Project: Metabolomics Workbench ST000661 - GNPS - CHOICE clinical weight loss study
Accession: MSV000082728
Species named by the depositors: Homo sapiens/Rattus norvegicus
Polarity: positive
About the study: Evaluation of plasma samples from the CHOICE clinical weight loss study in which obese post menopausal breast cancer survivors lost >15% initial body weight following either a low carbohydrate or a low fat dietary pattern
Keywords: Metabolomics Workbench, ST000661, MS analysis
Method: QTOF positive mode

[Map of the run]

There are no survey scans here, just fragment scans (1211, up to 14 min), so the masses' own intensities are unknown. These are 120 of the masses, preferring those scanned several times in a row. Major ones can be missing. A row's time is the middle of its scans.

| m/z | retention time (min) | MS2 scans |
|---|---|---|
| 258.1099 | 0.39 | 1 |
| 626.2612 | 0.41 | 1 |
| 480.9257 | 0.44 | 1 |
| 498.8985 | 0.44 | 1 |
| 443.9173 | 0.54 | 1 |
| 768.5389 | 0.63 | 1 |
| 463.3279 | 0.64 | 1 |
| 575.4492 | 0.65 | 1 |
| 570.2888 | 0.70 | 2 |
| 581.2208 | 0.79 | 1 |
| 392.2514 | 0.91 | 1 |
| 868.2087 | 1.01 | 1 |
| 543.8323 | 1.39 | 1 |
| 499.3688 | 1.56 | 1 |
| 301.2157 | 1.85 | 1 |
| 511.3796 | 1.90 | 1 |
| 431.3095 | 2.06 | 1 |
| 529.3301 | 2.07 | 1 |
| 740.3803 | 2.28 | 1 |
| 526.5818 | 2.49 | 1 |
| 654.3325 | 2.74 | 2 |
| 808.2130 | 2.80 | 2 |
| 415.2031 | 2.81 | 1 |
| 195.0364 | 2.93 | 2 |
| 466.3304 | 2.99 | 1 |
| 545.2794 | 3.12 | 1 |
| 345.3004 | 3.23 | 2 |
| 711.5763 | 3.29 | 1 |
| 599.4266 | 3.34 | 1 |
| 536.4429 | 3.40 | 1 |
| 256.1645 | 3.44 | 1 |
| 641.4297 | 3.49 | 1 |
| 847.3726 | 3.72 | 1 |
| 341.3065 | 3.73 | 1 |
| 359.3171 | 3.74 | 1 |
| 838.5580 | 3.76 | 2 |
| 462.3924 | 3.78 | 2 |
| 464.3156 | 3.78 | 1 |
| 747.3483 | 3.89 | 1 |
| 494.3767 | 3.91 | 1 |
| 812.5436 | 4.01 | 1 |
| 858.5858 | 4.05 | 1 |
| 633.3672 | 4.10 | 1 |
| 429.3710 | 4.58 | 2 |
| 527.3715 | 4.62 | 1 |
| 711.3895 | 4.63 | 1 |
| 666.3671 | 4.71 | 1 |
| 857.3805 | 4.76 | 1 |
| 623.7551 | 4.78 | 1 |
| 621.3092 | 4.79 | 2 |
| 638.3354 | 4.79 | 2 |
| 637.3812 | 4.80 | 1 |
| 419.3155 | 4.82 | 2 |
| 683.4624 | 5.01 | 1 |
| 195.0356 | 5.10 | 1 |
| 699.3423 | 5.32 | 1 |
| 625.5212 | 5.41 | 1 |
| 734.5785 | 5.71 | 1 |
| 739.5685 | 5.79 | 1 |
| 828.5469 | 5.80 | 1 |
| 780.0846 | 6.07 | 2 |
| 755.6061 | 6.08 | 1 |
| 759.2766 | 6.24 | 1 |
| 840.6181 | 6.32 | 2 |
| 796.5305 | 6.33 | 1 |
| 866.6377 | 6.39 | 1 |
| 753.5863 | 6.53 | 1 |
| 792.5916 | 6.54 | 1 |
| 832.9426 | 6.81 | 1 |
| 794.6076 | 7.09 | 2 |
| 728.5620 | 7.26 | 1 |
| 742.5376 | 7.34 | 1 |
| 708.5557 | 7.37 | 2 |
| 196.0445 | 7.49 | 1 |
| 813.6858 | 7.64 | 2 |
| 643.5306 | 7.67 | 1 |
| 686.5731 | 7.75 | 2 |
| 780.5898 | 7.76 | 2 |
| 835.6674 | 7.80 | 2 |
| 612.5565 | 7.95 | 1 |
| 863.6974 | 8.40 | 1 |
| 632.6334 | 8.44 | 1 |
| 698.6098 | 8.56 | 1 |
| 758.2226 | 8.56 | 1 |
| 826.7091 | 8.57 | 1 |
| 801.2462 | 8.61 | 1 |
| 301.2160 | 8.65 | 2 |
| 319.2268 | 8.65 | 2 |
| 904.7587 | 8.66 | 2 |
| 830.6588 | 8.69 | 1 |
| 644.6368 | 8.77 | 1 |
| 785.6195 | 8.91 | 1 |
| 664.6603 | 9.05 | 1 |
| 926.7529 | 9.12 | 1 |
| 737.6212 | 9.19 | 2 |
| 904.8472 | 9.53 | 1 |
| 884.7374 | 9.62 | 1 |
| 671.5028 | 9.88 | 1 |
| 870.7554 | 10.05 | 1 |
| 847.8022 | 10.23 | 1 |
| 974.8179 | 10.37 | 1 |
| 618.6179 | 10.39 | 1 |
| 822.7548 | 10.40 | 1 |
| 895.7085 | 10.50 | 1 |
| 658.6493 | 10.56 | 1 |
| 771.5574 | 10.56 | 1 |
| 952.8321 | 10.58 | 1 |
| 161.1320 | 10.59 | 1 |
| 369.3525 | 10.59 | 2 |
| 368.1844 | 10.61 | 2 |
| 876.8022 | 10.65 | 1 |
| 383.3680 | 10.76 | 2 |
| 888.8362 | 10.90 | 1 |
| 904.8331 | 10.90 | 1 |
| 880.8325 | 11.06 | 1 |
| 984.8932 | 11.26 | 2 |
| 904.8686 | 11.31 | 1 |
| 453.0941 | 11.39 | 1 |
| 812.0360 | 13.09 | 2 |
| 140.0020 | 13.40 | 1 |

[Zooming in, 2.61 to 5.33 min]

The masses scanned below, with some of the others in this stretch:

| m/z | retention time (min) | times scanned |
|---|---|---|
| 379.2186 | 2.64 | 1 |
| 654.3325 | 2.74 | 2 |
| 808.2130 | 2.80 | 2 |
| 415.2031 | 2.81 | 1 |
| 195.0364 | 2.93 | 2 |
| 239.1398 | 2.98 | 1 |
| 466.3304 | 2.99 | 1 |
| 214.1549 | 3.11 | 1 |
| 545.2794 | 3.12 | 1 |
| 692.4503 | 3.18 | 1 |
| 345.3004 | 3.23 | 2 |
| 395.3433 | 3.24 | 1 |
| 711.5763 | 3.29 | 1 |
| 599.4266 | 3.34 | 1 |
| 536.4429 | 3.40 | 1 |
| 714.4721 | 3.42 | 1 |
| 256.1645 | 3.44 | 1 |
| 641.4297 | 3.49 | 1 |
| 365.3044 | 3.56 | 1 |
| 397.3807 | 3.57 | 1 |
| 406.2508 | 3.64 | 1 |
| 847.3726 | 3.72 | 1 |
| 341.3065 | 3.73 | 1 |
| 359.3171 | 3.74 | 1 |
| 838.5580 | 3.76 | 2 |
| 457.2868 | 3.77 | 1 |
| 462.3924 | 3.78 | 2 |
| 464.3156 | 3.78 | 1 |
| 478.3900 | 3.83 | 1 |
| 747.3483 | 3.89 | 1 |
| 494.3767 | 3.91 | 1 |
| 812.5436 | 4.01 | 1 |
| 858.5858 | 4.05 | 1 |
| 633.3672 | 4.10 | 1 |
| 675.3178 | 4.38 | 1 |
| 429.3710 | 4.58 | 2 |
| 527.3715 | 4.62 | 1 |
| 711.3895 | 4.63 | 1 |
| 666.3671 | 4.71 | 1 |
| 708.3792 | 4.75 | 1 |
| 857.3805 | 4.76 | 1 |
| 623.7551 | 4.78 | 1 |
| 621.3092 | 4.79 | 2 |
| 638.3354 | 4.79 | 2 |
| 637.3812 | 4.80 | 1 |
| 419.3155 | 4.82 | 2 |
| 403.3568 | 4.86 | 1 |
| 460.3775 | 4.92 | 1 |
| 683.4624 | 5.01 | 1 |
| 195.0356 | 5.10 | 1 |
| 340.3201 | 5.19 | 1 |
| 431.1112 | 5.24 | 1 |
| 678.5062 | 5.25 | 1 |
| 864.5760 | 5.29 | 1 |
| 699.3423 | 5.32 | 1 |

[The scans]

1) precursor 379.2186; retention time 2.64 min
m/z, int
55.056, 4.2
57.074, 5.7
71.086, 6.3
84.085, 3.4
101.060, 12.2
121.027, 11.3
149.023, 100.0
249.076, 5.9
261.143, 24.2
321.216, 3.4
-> Small ions: 101.060 C5H9O2+, 71.086 C5H11+.

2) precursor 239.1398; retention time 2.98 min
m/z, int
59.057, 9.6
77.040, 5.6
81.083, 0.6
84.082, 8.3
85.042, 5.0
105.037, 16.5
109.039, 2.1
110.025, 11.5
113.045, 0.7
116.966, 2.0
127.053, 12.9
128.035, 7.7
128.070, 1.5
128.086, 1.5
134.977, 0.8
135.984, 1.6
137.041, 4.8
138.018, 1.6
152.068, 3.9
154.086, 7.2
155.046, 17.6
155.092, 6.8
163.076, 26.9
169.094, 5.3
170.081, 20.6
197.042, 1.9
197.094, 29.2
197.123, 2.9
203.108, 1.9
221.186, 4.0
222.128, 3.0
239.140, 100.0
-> Mass differences fit C3H6 to 197.094. Small ions: 138.018 C6H4NO3+, 109.039 C5H5N2O+, 84.082 C5H10N+.

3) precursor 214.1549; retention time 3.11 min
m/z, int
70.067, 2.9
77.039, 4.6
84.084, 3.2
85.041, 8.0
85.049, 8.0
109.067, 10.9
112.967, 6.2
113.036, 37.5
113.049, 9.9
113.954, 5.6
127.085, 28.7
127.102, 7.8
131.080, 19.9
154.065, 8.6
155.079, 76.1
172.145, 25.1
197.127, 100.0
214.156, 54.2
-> Tentative composition C10H20N3O2+. This spectrum alone may not be enough to confirm it.

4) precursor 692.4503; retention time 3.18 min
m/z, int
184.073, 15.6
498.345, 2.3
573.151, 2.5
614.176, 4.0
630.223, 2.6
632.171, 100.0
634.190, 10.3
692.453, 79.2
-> Tentative composition C35H67NO10P+. A better scan would help confirm this. Some main peaks are unassigned, so the spectrum may be mixed.

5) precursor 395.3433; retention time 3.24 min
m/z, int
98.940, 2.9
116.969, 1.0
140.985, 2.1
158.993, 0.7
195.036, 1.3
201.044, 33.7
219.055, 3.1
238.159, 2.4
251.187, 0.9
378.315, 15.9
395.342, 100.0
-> Candidate ion formulas, none certain: C27H43N2+, score 0.89. The first would be C27H42N2 as [M+H]+. Assuming C27H43N2+: fragments: 378.315 C27H40N+, 238.159 C17H20N+.

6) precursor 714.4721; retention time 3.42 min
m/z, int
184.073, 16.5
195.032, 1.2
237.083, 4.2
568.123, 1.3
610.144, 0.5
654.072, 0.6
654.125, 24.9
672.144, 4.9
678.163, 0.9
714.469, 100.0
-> Tentative composition C38H69NO9P+.

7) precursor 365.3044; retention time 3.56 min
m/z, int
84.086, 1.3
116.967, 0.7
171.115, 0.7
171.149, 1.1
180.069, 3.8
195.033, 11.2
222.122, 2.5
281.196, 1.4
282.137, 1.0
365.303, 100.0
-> Tentative composition C21H42NaO3+. Another ion of the same compound would help confirm this.

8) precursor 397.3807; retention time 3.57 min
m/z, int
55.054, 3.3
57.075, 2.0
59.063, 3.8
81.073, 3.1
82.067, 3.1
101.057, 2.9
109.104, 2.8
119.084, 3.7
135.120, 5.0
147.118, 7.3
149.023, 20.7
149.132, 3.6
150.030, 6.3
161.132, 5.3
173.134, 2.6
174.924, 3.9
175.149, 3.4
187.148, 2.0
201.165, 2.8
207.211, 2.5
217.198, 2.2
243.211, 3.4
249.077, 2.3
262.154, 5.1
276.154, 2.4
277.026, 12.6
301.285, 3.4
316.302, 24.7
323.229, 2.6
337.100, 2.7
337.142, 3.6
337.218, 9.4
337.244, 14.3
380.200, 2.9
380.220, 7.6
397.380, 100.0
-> Small ions: 173.134 C13H17+, 161.132 C12H17+, 149.132 C11H17+, 55.054 C4H7+.

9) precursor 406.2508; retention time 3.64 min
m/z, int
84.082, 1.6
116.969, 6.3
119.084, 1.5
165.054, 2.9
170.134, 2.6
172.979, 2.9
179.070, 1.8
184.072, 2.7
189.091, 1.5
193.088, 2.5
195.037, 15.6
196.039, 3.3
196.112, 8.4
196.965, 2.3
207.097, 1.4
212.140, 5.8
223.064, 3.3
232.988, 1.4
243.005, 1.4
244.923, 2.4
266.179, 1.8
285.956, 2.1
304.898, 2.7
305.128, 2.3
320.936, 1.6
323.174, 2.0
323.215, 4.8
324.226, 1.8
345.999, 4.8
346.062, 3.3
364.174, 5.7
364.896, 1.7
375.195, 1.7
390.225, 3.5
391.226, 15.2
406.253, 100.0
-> Candidate ion formulas, none certain: C23H37NO3P+, score 0.08.

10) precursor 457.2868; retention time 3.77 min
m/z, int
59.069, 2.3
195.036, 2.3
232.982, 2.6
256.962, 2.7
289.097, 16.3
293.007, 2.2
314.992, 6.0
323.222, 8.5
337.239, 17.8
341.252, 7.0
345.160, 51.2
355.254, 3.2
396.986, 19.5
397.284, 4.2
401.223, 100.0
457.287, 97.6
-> Tentative composition C28H42O3P+. A better scan would help confirm this.

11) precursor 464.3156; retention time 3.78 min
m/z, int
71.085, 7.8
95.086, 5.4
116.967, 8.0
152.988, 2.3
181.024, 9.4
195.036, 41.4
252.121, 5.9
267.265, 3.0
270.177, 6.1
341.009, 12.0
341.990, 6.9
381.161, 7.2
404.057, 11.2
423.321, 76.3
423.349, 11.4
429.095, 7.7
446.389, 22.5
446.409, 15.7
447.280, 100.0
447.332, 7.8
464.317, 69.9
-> Small ions: 95.086 C7H11+, 71.085 C5H11+.

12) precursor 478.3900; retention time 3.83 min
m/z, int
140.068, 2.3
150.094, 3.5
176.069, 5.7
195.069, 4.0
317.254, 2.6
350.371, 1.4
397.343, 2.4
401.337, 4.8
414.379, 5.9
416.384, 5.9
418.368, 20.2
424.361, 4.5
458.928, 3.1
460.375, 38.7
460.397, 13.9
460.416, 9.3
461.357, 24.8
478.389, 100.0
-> Tentative composition C29H52NO4+.

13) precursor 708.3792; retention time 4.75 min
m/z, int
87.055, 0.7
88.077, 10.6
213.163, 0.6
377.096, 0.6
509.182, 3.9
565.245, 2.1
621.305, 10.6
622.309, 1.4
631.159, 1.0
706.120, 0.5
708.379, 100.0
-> Small ions: 88.077 C4H10NO+, 87.055 C3H7N2O+.

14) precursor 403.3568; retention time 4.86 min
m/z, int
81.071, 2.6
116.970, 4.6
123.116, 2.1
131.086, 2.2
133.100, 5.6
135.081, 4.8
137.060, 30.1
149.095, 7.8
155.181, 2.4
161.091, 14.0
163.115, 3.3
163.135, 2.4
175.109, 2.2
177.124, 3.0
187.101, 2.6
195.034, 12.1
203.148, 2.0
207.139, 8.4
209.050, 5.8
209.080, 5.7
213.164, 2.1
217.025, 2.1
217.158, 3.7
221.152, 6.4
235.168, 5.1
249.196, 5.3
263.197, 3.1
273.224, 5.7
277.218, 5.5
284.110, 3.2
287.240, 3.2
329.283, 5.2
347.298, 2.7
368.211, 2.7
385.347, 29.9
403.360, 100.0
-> The ion is C27H47O2+.

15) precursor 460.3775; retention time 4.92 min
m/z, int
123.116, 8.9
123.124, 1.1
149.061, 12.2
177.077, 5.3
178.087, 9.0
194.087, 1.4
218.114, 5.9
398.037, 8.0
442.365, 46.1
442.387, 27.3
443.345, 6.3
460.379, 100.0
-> Tentative composition C29H50NO3+. A better scan would help confirm this.

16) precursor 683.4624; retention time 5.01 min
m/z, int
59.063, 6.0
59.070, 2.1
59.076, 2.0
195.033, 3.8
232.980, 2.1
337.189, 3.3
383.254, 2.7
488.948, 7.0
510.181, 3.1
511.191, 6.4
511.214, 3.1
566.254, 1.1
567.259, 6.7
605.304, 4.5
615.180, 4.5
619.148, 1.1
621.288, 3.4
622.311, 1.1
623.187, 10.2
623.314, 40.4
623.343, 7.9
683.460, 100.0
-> Tentative composition C36H69NaO8P+. Another ion of the same compound would help confirm this.

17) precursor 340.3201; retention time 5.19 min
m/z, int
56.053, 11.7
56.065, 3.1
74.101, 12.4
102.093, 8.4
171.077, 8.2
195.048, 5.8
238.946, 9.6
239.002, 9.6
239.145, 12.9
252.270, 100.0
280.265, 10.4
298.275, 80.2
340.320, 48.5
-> Candidate ion formulas, none certain: C21H42NO2+, score 0.46.

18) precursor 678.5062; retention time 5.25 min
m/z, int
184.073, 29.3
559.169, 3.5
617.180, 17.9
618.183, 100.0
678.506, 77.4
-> The ion is C36H73NO8P+. Some main peaks are unassigned, so the spectrum may be mixed.

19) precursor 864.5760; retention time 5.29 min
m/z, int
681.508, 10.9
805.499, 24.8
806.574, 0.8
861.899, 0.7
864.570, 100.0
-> Tentative composition C46H84NNaO10P+. Class: Glycerophospholipids.
Peaks: 864.570 = precursor | 805.499 = C43H75NaO10P+ (C3H9N lost)

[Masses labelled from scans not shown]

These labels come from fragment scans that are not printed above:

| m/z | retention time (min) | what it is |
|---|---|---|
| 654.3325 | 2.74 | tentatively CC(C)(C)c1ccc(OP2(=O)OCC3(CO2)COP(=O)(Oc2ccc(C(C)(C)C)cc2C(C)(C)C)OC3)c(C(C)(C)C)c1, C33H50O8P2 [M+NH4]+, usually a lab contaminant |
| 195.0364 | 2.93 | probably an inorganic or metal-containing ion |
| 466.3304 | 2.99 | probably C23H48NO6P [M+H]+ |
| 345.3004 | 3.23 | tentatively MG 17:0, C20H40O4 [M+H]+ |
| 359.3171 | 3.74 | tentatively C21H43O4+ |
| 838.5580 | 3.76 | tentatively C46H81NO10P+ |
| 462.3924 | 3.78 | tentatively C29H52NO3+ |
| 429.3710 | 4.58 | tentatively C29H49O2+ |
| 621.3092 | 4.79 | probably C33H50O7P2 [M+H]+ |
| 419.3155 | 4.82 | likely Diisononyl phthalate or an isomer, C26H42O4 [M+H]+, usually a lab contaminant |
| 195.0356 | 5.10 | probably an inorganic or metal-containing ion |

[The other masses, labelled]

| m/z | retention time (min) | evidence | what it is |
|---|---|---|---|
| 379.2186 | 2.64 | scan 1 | unlabelled |
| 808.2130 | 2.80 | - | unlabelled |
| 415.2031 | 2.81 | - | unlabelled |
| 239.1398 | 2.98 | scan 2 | unlabelled |
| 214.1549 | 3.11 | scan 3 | tentatively C10H20N3O2+ |
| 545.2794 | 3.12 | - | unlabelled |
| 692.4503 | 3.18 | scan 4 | tentatively C35H67NO10P+ (the spectrum may be mixed) |
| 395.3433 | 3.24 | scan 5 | unlabelled |
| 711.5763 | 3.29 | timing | probably [2M+Na]+ of the molecule that gives 345.3004 (tentatively MG 17:0) |
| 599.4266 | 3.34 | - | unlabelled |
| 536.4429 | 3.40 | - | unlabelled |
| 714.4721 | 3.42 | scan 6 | tentatively C38H69NO9P+ |
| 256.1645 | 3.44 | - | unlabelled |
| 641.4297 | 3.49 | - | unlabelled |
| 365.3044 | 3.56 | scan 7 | tentatively C21H42NaO3+ |
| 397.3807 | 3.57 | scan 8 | unlabelled |
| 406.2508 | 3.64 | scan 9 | unlabelled |
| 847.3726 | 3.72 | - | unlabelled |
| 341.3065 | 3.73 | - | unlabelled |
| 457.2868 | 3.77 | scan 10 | tentatively C28H42O3P+ |
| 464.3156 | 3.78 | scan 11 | unlabelled |
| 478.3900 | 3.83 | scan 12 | tentatively C29H52NO4+ |
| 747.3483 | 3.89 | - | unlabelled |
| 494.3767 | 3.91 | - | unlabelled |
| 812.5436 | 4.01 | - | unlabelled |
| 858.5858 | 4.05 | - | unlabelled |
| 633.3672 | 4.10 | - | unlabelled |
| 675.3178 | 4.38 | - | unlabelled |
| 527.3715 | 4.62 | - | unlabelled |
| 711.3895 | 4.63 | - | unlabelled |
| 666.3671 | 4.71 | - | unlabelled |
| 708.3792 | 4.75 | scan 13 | unlabelled |
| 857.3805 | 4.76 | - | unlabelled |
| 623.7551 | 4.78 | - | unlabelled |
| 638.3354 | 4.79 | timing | probably [M+NH4]+ of the molecule that gives 621.3092 (C33H50O7P2) |
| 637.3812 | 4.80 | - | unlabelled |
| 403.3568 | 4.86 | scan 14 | probably C27H47O2+ |
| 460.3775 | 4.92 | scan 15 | tentatively C29H50NO3+ |
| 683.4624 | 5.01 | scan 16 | tentatively C36H69NaO8P+ |
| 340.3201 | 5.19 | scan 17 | unlabelled |
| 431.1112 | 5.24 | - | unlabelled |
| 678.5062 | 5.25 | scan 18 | probably C36H73NO8P+ (the spectrum may be mixed) |
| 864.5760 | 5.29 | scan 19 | tentatively C46H84NNaO10P+ |
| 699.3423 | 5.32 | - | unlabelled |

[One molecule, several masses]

- At 3.23 min, 2 masses probably come from one molecule, tentatively MG 17:0 (C20H40O4): 345.3004 [M+H]+ and 711.5763 [2M+Na]+.
- At 4.79 min, 2 masses probably come from one molecule, C33H50O7P2: 621.3092 [M+H]+ and 638.3354 [M+NH4]+.